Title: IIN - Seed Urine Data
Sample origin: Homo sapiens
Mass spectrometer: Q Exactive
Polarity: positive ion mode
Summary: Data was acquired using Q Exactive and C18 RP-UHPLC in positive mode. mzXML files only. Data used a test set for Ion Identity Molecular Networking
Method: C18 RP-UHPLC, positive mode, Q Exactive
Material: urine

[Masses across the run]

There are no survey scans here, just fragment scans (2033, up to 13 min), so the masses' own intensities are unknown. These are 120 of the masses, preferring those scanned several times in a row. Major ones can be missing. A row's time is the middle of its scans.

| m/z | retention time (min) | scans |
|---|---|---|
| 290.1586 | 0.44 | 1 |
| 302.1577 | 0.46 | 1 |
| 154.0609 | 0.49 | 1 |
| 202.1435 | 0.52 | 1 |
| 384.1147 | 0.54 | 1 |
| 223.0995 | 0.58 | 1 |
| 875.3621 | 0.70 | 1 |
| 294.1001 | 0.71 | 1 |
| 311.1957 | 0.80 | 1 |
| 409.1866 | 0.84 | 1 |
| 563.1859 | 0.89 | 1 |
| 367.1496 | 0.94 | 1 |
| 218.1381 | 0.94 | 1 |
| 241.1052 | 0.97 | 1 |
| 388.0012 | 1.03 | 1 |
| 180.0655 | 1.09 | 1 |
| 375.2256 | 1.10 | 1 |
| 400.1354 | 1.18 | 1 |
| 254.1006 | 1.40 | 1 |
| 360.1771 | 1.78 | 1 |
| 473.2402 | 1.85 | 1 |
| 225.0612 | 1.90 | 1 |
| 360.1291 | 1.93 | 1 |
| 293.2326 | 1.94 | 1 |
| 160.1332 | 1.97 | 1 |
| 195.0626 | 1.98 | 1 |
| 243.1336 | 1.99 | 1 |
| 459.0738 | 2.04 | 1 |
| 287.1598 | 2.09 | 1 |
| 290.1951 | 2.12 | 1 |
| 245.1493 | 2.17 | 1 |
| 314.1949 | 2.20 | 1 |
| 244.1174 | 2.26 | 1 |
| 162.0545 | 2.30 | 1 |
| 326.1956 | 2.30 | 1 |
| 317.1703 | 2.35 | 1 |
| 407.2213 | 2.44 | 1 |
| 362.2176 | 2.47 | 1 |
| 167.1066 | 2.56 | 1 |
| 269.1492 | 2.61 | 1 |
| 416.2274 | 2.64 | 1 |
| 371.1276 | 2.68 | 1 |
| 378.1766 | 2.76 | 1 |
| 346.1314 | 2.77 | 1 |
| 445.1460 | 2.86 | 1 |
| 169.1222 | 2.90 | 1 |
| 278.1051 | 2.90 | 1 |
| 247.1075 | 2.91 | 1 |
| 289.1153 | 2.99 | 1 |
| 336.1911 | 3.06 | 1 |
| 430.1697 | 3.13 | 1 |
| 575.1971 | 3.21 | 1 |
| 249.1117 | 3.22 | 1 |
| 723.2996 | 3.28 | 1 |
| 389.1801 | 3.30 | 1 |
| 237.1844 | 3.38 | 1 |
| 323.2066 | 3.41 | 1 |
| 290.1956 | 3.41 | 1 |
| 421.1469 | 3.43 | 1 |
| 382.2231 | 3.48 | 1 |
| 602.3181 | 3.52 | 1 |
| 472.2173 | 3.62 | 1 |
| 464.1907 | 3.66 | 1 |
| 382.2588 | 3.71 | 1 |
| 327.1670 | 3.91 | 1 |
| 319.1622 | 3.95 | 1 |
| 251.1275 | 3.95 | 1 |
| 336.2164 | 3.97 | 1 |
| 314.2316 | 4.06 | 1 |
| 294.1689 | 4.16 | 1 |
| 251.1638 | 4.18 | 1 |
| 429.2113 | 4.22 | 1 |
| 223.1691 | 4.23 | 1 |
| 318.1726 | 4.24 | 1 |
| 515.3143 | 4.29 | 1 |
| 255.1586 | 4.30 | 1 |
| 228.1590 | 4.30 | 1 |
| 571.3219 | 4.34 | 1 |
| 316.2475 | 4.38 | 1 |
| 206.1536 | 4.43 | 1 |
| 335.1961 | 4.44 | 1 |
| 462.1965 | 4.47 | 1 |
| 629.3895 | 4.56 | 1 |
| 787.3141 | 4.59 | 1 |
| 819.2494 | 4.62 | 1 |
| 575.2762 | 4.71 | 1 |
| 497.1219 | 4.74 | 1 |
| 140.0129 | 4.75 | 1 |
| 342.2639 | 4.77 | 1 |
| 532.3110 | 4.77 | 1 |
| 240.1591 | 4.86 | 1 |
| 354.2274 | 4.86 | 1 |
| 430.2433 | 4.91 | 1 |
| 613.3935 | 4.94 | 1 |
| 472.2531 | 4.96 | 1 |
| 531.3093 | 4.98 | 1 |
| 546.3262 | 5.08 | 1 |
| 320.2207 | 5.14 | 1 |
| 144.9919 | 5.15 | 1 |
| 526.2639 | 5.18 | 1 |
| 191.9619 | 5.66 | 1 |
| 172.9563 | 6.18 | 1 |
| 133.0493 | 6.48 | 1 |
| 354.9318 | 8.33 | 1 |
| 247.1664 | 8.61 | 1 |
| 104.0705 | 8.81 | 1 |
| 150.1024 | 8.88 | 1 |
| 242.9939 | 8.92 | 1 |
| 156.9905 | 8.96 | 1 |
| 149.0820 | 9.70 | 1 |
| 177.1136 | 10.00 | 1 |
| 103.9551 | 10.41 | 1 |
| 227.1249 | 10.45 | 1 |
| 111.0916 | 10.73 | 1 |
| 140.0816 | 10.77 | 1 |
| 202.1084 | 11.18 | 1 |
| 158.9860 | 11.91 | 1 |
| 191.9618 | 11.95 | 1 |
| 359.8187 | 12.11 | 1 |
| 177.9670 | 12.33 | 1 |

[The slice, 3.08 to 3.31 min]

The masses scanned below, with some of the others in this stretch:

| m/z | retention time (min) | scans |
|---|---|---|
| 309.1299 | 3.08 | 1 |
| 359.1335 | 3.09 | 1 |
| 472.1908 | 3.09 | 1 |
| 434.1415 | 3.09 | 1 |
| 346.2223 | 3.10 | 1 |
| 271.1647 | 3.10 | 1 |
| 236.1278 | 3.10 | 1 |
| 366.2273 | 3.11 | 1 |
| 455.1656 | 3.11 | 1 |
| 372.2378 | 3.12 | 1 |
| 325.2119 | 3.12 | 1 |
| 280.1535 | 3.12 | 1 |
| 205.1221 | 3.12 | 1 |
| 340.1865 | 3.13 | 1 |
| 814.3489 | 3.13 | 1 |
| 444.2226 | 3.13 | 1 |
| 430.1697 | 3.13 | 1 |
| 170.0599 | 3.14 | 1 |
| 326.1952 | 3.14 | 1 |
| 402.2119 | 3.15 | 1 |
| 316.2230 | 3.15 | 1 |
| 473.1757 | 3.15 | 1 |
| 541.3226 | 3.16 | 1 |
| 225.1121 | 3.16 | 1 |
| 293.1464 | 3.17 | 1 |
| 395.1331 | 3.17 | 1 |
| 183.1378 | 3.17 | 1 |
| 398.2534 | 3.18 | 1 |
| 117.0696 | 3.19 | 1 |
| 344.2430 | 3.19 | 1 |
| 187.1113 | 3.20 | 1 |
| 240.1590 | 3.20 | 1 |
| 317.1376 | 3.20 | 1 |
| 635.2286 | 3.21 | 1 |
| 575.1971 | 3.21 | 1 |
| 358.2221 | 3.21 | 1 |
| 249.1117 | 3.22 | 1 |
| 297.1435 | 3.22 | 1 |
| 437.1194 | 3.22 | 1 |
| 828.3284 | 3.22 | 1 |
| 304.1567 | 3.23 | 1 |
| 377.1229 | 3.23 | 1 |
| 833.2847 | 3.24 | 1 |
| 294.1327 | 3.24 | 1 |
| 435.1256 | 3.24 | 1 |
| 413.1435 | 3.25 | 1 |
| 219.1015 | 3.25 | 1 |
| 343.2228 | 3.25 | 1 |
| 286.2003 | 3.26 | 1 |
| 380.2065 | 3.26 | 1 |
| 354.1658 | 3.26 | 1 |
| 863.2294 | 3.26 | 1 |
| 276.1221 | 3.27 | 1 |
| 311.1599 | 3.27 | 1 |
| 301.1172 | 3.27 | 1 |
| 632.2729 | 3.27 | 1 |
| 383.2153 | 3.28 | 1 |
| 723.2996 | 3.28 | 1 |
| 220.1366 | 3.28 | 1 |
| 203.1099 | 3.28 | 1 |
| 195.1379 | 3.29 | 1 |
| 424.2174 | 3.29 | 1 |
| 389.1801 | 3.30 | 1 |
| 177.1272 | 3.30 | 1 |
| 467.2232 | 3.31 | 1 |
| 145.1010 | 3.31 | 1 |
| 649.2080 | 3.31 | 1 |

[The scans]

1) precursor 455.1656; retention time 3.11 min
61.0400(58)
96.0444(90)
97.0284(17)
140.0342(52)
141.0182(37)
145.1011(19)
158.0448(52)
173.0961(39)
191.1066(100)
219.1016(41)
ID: Ion C20H27N2O10+, likely [M+H]+ of C20H26N2O10; structure open. (p = 0.93).
Peaks:
- 96.0444 C5H6NO+
- 97.0284 C5H5O2+
- 140.0342 C6H6NO3+
- 141.0182 C6H5O4+
- 145.1011 C11H13+
- 158.0448 C6H8NO4+
- 173.0961 C12H13O+
- 191.1066 C12H15O2+
- 219.1016 C13H15O3+

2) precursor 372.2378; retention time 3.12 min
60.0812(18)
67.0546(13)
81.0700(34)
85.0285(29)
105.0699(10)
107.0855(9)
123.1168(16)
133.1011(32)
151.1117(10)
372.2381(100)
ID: Fragments are those of a acylcarnitine. Mass fits CAR 12:2;O2, C19H33NO6, as [M+H]+. Only the carbons, unsaturation and extra oxygens of the chain are known.
Peaks:
- 60.0812 C3H10N+
- 67.0546 C5H7+
- 81.0700 C6H9+
- 85.0285 C4H5O2+
- 105.0699 C8H9+
- 107.0855 C8H11+
- 123.1168 C9H15+
- 133.1011 C10H13+
- 151.1117 C10H15O+
- 372.2381 C19H34NO6+ (precursor)

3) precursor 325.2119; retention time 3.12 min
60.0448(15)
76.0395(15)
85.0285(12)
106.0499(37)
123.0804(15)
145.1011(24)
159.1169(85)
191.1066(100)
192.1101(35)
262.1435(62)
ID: Ion formula probably C17H29N2O4+. (p = 0.63).
Peaks:
- 60.0448 C2H6NO+
- 76.0395 C2H6NO2+
- 85.0285 C4H5O2+
- 106.0499 C3H8NO3+
- 123.0804 C8H11O+
- 145.1011 C11H13+
- 159.1169 C12H15+
- 191.1066 C12H15O2+
- 262.1435 C15H20NO3+

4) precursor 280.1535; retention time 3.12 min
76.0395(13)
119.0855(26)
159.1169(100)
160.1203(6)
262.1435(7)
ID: Composition C15H22NO4+; not identified further. (p = 1.00).
Peaks:
- 76.0395 C2H6NO2+
- 119.0855 C9H11+
- 159.1169 C12H15+
- 262.1435 C15H20NO3+ loss of H2O

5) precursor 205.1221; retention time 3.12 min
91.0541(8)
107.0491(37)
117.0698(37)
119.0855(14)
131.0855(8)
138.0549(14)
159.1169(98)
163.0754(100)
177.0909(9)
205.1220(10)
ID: Composition C13H17O2+; not identified further. (p = 1.00). Likely class: Phenylpropanoic acids. May be an in-source fragment.
Peaks:
- 91.0541 C7H7+
- 107.0491 C7H7O+ loss of C6H10O
- 117.0698 C9H9+ loss of C4H8O2
- 119.0855 C9H11+ loss of C4H6O2
- 131.0855 C10H11+ loss of C3H6O2
- 159.1169 C12H15+ loss of CH2O2
- 163.0754 C10H11O2+ loss of C3H6
- 177.0909 C11H13O2+ loss of C2H4
- 205.1220 C13H17O2+ (precursor)

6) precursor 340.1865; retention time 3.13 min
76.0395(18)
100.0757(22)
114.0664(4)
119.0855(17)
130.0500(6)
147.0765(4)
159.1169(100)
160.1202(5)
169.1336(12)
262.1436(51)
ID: Tentative formulas, best first: C16H26N3O5+, score 0.69. If right, neutral C16H25N3O5, [M+H]+. If C16H26N3O5+: fragment formulas: 262.1436 C15H20NO3+, 169.1336 C9H17N2O+, 159.1169 C12H15+, 147.0765 C5H11N2O3+, 130.0500 C5H8NO3+, 119.0855 C9H11+, 114.0664 C4H8N3O+, 100.0757 C5H10NO+, 76.0395 C2H6NO2+.

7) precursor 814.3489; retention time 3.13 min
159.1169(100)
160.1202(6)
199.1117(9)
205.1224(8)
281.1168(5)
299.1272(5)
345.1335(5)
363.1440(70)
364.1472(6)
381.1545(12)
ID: Ion formula probably C38H56NO18+. This ion alone may not settle the call. (p = 0.54).
Peaks:
- 159.1169 C12H15+
- 199.1117 C14H15O+
- 205.1224 C13H17O2+
- 281.1168 C18H17O3+
- 299.1272 C18H19O4+
- 345.1335 C19H21O6+
- 363.1440 C19H23O7+
- 381.1545 C19H25O8+

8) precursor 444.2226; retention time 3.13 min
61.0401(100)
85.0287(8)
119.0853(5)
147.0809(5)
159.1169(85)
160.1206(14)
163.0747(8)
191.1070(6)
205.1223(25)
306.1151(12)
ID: Ion C21H34NO9+, likely [M+NH4]+ of C21H30O9; structure open. Much of the strong signal is not assigned to this ion.

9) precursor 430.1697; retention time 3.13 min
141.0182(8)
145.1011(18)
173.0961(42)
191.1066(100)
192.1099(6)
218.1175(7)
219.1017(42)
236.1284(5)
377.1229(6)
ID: Ion C19H28NO10+, likely [M+NH4]+ of C19H24O10; structure open. (p = 0.97).
Peaks:
- 141.0182 C6H5O4+
- 145.1011 C11H13+
- 173.0961 C12H13O+
- 191.1066 C12H15O2+
- 218.1175 C13H16NO2+
- 219.1017 C13H15O3+
- 236.1284 C13H18NO3+
- 377.1229 C19H21O8+ loss of 2 H2O + NH3
Structure candidates for C19H24O10 [M+NH4]+, most likely first:
- CC(Cc1ccc(C(C)C(=O)OC2OC(C(=O)O)C(O)C(O)C2O)cc1)C(=O)O (0.14)
- CC(Cc1ccc(C(C)C(=O)O)cc1)C(=O)OC1OC(C(=O)O)C(O)C(O)C1O (in silico) (0.04)
- none of these (0.82)

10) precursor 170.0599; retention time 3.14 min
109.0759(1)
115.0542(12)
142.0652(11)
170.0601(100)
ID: Composition C11H8NO+; not identified further. (p = 1.00).
Peaks:
- 115.0542 C9H7+ loss of C2HNO
- 142.0652 C10H8N+ loss of CO
- 170.0601 C11H8NO+ (precursor)
Structure candidates, most likely first:
- 3-amino-2-naphthoic acid, Nc1cc2ccccc2cc1C(=O)O as [M+H-H2O]+ (0.28)
- O=C1Cc2cncc3cccc1c23 as [M+H]+ (0.03)
- none of these (0.69)

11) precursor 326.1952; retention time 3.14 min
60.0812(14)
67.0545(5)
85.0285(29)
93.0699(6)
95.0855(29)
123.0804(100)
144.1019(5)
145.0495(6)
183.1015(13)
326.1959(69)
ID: A weak lead: CAR 10:3;O, C17H27NO5, [M+H]+. (p = 0.58).
Peaks:
- 60.0812 C3H10N+
- 67.0545 C5H7+
- 85.0285 C4H5O2+
- 93.0699 C7H9+
- 95.0855 C7H11+
- 123.0804 C8H11O+
- 144.1019 C7H14NO2+
- 145.0495 C6H9O4+
- 183.1015 C10H15O3+
- 326.1959 C17H28NO5+ (precursor)

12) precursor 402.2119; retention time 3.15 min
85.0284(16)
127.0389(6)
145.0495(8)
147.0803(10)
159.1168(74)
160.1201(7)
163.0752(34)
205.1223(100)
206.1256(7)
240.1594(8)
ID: Ion C19H32NO8+, likely [M+NH4]+ of C19H28O8; structure open. (p = 0.99).
Peaks:
- 85.0284 C4H5O2+
- 127.0389 C6H7O3+
- 145.0495 C6H9O4+
- 147.0803 C10H11O+
- 159.1168 C12H15+
- 163.0752 C10H11O2+
- 205.1223 C13H17O2+
- 240.1594 C13H22NO3+

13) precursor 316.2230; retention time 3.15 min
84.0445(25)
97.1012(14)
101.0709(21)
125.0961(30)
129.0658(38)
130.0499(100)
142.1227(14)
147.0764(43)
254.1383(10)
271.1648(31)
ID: Ion C15H30N3O4+, likely [M+NH4]+ of C15H26N2O4; structure open. (p = 0.77).
Peaks:
- 84.0445 C4H6NO+
- 97.1012 C7H13+
- 101.0709 C4H9N2O+
- 125.0961 C8H13O+
- 129.0658 C5H9N2O2+
- 130.0499 C5H8NO3+
- 142.1227 C8H16NO+
- 147.0764 C5H11N2O3+
- 271.1648 C13H23N2O4+ loss of C2H7N

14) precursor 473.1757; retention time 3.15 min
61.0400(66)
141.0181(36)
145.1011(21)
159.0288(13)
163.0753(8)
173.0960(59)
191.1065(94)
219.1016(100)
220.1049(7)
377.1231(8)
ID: Tentative formulas, best first: C20H29N2O11+, score 0.65. If C20H29N2O11+: assigned product ions: 377.1231 C19H21O8+, 219.1016 C13H15O3+, 191.1065 C12H15O2+, 173.0960 C12H13O+, 163.0753 C10H11O2+, 159.0288 C6H7O5+, 145.1011 C11H13+, 141.0181 C6H5O4+.

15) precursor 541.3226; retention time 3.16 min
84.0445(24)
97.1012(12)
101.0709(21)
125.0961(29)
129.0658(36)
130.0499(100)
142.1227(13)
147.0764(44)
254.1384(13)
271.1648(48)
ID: Ion formula probably C26H45N4O8+. (p = 0.85).
Peaks:
- 84.0445 C4H6NO+
- 97.1012 C7H13+
- 101.0709 C4H9N2O+
- 125.0961 C8H13O+
- 129.0658 C5H9N2O2+
- 130.0499 C5H8NO3+
- 142.1227 C8H16NO+
- 147.0764 C5H11N2O3+
- 254.1384 C13H20NO4+
- 271.1648 C13H23N2O4+

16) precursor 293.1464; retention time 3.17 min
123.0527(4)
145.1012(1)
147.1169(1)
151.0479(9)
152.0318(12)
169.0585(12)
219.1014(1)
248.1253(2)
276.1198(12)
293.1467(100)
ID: A weak lead: FA 8:1 amide of glutamine, C13H22N2O4, [M+Na]+. (p = 0.57).
Peaks:
- 123.0527 C4H8N2NaO+
- 145.1012 C11H13+
- 147.1169 C11H15+
- 151.0479 C5H8N2NaO2+
- 152.0318 C5H7NNaO3+
- 169.0585 C5H10N2NaO3+
- 219.1014 C13H15O3+
- 248.1253 C12H19NNaO3+ loss of CH3NO
- 276.1198 C13H19NNaO4+ loss of NH3
- 293.1467 C13H22N2NaO4+ (precursor)

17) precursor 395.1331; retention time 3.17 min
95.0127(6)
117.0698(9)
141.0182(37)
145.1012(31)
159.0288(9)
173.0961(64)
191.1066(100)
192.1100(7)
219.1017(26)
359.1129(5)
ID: Appears at about the same time as scan 9, and the two masses fit one molecule, C19H24O10, as [M+NH4]+ there and [M+H-H2O]+ here. The ion is then C19H23O9+.
Peaks:
- 95.0127 C5H3O2+
- 117.0698 C9H9+
- 141.0182 C6H5O4+
- 145.1012 C11H13+
- 159.0288 C6H7O5+
- 173.0961 C12H13O+
- 191.1066 C12H15O2+
- 219.1017 C13H15O3+
- 359.1129 C19H19O7+ loss of 2 H2O

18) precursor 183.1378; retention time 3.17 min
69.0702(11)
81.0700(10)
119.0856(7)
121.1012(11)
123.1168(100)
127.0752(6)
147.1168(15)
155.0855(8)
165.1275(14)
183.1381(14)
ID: Composition C11H19O2+; not identified further. (p = 1.00).
Peaks:
- 69.0702 C5H9+
- 81.0700 C6H9+
- 119.0856 C9H11+
- 121.1012 C9H13+ loss of C2H6O2
- 123.1168 C9H15+ loss of C2H4O2
- 127.0752 C7H11O2+ loss of C4H8
- 147.1168 C11H15+ loss of 2 H2O
- 165.1275 C11H17O+ loss of H2O
- 183.1381 C11H19O2+ (precursor)

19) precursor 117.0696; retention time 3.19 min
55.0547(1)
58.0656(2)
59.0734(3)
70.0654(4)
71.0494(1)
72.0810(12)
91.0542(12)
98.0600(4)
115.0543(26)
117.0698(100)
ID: By mass alone: 115.0543 C9H7+, 91.0542 C7H7+.

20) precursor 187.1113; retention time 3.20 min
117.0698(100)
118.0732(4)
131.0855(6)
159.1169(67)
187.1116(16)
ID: Composition C13H15O+; not identified further. (p = 0.99).
Peaks:
- 117.0698 C9H9+ loss of C4H6O
- 131.0855 C10H11+ loss of C3H4O
- 159.1169 C12H15+ loss of CO
- 187.1116 C13H15O+ (precursor)

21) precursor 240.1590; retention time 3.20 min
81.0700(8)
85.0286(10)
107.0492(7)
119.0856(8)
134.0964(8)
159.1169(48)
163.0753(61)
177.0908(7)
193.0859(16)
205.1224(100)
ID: Composition C13H22NO3+; not identified further. (p = 1.00).
Peaks:
- 81.0700 C6H9+
- 85.0286 C4H5O2+
- 107.0492 C7H7O+
- 119.0856 C9H11+
- 159.1169 C12H15+
- 163.0753 C10H11O2+
- 177.0908 C11H13O2+
- 205.1224 C13H17O2+ loss of H2O + NH3

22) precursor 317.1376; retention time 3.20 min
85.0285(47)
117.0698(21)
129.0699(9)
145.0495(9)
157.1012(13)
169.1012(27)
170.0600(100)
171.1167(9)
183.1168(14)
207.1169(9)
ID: Composition C18H21O5+; not identified further. (p = 0.99).
Peaks:
- 85.0285 C4H5O2+
- 117.0698 C9H9+
- 129.0699 C10H9+
- 145.0495 C6H9O4+
- 157.1012 C12H13+
- 169.1012 C13H13+
- 171.1167 C13H15+
- 183.1168 C14H15+
- 207.1169 C16H15+

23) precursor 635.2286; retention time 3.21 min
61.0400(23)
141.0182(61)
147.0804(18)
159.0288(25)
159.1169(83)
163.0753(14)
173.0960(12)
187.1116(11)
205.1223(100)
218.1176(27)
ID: Tentative formulas, best first: C26H39N2O16+, score 0.54. If C26H39N2O16+: fragment formulas: 218.1176 C13H16NO2+, 205.1223 C13H17O2+, 187.1116 C13H15O+, 173.0960 C12H13O+, 163.0753 C10H11O2+, 159.1169 C12H15+, 159.0288 C6H7O5+, 147.0804 C10H11O+, 141.0182 C6H5O4+.

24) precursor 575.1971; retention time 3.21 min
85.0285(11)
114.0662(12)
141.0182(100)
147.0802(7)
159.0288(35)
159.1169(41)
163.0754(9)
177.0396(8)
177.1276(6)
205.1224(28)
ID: Composition C25H35O15+; not identified further. (p = 1.00).
Peaks:
- 85.0285 C4H5O2+
- 141.0182 C6H5O4+
- 147.0802 C10H11O+
- 159.0288 C6H7O5+
- 159.1169 C12H15+
- 163.0754 C10H11O2+
- 177.0396 C6H9O6+
- 177.1276 C12H17O+
- 205.1224 C13H17O2+

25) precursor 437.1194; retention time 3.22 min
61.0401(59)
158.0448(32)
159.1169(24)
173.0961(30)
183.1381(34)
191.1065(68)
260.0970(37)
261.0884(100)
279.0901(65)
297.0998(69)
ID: Neutral losses: C6H8O6 to 261.0884. By mass alone: 159.1169 C12H15+, 158.0448 C6H8NO4+.

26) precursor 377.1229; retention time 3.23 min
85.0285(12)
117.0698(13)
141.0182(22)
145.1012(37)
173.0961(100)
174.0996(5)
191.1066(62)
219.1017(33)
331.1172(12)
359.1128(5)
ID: Ion formula probably C19H21O8+. (p = 0.80).
Peaks:
- 85.0285 C4H5O2+
- 117.0698 C9H9+
- 141.0182 C6H5O4+
- 145.1012 C11H13+
- 173.0961 C12H13O+
- 191.1066 C12H15O2+
- 219.1017 C13H15O3+
- 331.1172 C18H19O6+ loss of CH2O2
- 359.1128 C19H19O7+ loss of H2O

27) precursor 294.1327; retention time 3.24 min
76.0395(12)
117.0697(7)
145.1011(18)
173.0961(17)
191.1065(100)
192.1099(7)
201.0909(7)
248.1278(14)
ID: Composition C15H20NO5+; not identified further. (p = 0.99).
Peaks:
- 76.0395 C2H6NO2+
- 117.0697 C9H9+
- 145.1011 C11H13+
- 173.0961 C12H13O+
- 191.1065 C12H15O2+
- 201.0909 C13H13O2+ loss of C2H7NO3
- 248.1278 C14H18NO3+ loss of CH2O2

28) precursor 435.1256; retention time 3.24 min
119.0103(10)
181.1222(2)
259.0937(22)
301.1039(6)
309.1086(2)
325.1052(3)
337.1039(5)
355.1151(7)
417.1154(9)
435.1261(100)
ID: Ion formula probably C19H24NaO10+. (p = 0.84).
Peaks:
- 119.0103 C5H4NaO2+
- 181.1222 C11H17O2+
- 259.0937 C13H16NaO4+
- 301.1039 C15H18NaO5+
- 309.1086 C17H18NaO4+
- 325.1052 C17H18NaO5+
- 355.1151 C18H20NaO6+ loss of CH4O4
- 417.1154 C19H22NaO9+ loss of H2O
- 435.1261 C19H24NaO10+ (precursor)

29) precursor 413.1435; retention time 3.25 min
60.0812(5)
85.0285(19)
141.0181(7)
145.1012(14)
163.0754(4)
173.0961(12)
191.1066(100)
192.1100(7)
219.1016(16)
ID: Ion formula probably C19H25O10+. (p = 0.67).
Peaks:
- 85.0285 C4H5O2+
- 141.0181 C6H5O4+
- 145.1012 C11H13+
- 163.0754 C10H11O2+
- 173.0961 C12H13O+
- 191.1066 C12H15O2+
- 219.1016 C13H15O3+
Structure candidates for C19H24O10 [M+H]+, most likely first:
- CC(Cc1ccc(C(C)C(=O)OC2OC(C(=O)O)C(O)C(O)C2O)cc1)C(=O)O (0.10)
- none of these (0.90)

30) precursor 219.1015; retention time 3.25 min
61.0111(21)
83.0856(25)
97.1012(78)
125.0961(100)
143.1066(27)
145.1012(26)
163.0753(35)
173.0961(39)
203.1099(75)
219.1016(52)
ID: Composition C13H15O3+; not identified further.

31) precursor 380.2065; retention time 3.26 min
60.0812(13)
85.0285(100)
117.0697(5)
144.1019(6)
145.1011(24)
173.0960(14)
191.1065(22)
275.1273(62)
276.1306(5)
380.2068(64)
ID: Ion C20H30NO6+, likely [M+H]+ of C20H29NO6; structure open. (p = 0.97). Likely class: Fatty Acyls.
Peaks:
- 60.0812 C3H10N+
- 85.0285 C4H5O2+
- 117.0697 C9H9+
- 144.1019 C7H14NO2+
- 145.1011 C11H13+
- 173.0960 C12H13O+
- 191.1065 C12H15O2+
- 275.1273 C16H19O4+
- 380.2068 C20H30NO6+ (precursor)
Structure candidates for C20H29NO6 [M+H]+, most likely first:
- CC(Cc1ccc(C(C)C(=O)O)cc1)C(=O)OC(CC(=O)[O-])C[N+](C)(C)C (in silico) (0.12)
- CC(Cc1ccc(C(C)C(=O)OC(CC(=O)[O-])C[N+](C)(C)C)cc1)C(=O)O (in silico) (0.06)
- none of these (0.82)

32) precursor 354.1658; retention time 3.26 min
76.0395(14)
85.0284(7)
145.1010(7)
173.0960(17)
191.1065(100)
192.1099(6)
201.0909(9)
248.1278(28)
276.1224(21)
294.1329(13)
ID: Ion formula probably C16H24N3O6+. (p = 0.51).
Peaks:
- 76.0395 C2H6NO2+
- 85.0284 C4H5O2+
- 145.1010 C11H13+
- 173.0960 C12H13O+
- 191.1065 C12H15O2+
- 201.0909 C13H13O2+
- 248.1278 C14H18NO3+
- 276.1224 C15H18NO4+ loss of CH6N2O2
- 294.1329 C15H20NO5+ loss of CH4N2O

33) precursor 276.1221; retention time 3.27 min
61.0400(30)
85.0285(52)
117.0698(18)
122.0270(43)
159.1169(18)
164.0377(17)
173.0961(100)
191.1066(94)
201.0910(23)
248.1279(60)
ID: Ion formula probably C15H18NO4+. (p = 0.85).
Peaks:
- 85.0285 C4H5O2+
- 117.0698 C9H9+
- 159.1169 C12H15+
- 173.0961 C12H13O+
- 191.1066 C12H15O2+ loss of C3H3NO2
- 201.0910 C13H13O2+ loss of C2H5NO2
- 248.1279 C14H18NO3+ loss of CO

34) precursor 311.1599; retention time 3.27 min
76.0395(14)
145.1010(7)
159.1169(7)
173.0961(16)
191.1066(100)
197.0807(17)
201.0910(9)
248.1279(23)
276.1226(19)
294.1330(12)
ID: Ion C15H23N2O5+, likely [M+NH4]+ of C15H19NO5; structure open. (p = 1.00).
Peaks:
- 76.0395 C2H6NO2+
- 145.1010 C11H13+
- 159.1169 C12H15+
- 173.0961 C12H13O+
- 191.1066 C12H15O2+
- 197.0807 C10H13O4+
- 201.0910 C13H13O2+
- 248.1279 C14H18NO3+ loss of CH5NO2
- 276.1226 C15H18NO4+ loss of H2O + NH3
- 294.1330 C15H20NO5+ loss of NH3

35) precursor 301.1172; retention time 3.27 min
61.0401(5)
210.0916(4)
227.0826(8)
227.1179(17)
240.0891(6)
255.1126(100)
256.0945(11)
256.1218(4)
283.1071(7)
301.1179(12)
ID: Ion C16H17N2O4+, likely [M+H]+ of C16H16N2O4; structure open. (p = 0.81).
Peaks:
- 210.0916 C14H12NO+ loss of C2H5NO3
- 227.1179 C14H15N2O+ loss of C2H2O3
- 255.1126 C15H15N2O2+ loss of CH2O2
- 283.1071 C16H15N2O3+ loss of H2O
- 301.1179 C16H17N2O4+ (precursor)
Structure candidates for C16H16N2O4 [M+H]+, most likely first:
- C=CC1=C(C)C(=CC2=C(C)C(=CCC(=O)O)C(=O)N2)NC1=O (in silico) (0.05)
- C=CC1=C(C)C(=O)NC1=CC1=C(C)C(=CCC(=O)O)C(=O)N1 (in silico) (0.05)
- none of these (0.90)

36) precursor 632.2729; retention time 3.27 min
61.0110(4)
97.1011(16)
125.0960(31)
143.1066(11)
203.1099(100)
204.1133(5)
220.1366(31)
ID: By mass alone: 143.1066 C8H15O2+, 125.0960 C8H13O+, 97.1011 C7H13+.

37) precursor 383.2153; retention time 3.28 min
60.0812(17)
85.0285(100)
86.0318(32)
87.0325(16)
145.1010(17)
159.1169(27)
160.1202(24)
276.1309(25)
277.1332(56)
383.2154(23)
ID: By mass alone: 159.1169 C12H15+, 145.1010 C11H13+, 85.0285 C4H5O2+, 60.0812 C3H10N+.

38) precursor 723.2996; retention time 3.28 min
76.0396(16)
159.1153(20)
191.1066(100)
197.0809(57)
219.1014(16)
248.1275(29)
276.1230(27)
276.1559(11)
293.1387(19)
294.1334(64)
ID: By mass alone: 76.0396 C2H6NO2+.

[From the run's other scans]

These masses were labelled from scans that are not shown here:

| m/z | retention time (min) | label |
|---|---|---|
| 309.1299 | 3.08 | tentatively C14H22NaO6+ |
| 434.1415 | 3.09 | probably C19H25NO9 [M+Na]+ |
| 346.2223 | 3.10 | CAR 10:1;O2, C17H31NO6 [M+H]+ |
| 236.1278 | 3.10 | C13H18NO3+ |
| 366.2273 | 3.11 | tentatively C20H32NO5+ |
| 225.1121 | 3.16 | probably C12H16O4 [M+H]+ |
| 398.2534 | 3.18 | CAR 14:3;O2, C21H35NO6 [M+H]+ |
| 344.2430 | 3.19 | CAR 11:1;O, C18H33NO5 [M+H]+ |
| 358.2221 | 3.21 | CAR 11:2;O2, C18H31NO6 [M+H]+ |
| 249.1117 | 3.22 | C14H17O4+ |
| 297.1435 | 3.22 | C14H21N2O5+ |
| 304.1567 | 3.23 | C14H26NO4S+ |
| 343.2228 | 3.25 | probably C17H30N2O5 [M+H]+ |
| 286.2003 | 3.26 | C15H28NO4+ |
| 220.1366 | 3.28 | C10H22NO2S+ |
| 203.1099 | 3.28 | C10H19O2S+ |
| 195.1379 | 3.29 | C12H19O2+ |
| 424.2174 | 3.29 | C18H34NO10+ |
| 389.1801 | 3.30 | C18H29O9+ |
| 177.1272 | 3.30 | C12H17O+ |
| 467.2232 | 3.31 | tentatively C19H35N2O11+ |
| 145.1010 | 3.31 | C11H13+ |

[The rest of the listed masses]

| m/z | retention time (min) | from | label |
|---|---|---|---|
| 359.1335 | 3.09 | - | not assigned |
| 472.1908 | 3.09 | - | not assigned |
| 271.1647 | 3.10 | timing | probably [M+H]+ of the molecule that gives 293.1464 (tentatively FA 8:1 amide of glutamine) |
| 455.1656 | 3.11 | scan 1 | probably C20H26N2O10 [M+H]+ |
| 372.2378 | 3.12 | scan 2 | CAR 12:2;O2, C19H33NO6 [M+H]+ |
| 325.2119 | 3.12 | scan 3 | tentatively C17H29N2O4+ |
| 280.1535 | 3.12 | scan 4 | C15H22NO4+ |
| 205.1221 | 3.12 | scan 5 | C13H17O2+ |
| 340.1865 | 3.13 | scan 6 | not assigned |
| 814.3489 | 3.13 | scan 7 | tentatively C38H56NO18+ |
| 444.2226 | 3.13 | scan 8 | probably C21H30O9 [M+NH4]+ (the spectrum may be mixed) |
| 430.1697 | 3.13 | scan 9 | probably C19H24O10 [M+NH4]+ |
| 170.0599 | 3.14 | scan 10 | C11H8NO+ |
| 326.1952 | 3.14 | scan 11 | tentatively CAR 10:3;O, C17H27NO5 [M+H]+ |
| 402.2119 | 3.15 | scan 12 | probably C19H28O8 [M+NH4]+ |
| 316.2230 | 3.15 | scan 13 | probably C15H26N2O4 [M+NH4]+ |
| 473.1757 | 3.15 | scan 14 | not assigned |
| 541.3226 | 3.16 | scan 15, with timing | probably [2M+H]+ of the molecule that gives 293.1464 (tentatively FA 8:1 amide of glutamine) |
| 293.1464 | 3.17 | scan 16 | tentatively FA 8:1 amide of glutamine, C13H22N2O4 [M+Na]+ |
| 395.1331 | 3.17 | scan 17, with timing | probably [M+H-H2O]+ of the molecule that gives 430.1697 (C19H24O10) |
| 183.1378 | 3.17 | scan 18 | C11H19O2+ |
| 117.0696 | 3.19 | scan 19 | not assigned |
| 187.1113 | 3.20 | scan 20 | C13H15O+ |
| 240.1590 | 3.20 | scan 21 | C13H22NO3+ |
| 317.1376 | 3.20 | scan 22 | C18H21O5+ |
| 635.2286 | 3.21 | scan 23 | not assigned |
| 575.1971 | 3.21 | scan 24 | C25H35O15+ |
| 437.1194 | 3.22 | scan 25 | not assigned |
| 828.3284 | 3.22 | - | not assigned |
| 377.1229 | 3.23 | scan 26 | tentatively C19H21O8+ |
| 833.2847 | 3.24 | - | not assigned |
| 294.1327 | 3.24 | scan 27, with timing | probably [M+H]+ of the molecule that gives 311.1599 (C15H19NO5) |
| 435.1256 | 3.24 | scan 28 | tentatively C19H24NaO10+ |
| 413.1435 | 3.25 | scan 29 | tentatively C19H25O10+ |
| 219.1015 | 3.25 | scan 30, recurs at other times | probably C13H15O3+ (perhaps background, or a peak's tail) |
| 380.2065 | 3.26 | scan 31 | probably C20H29NO6 [M+H]+ |
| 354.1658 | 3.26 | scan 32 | tentatively C16H24N3O6+ |
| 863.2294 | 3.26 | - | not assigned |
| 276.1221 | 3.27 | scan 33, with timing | probably [M+H-H2O]+ of the molecule that gives 311.1599 (C15H19NO5) |
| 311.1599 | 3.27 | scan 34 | probably C15H19NO5 [M+NH4]+ |
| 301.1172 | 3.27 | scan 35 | probably C16H16N2O4 [M+H]+ |
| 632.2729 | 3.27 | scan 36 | not assigned |
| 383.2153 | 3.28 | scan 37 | not assigned |
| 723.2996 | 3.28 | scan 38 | not assigned |
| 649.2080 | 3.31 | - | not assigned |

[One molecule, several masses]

- At 3.13 min, 2 masses probably come from one molecule, C19H24O10: 430.1697 [M+NH4]+ and 395.1331 [M+H-H2O]+.
- At 3.17 min, 3 masses probably come from one molecule, tentatively FA 8:1 amide of glutamine (C13H22N2O4): 293.1464 [M+Na]+, 271.1647 [M+H]+ and 541.3226 [2M+H]+.
- At 3.27 min, 3 masses probably come from one molecule, C15H19NO5: 311.1599 [M+NH4]+, 294.1327 [M+H]+ and 276.1221 [M+H-H2O]+.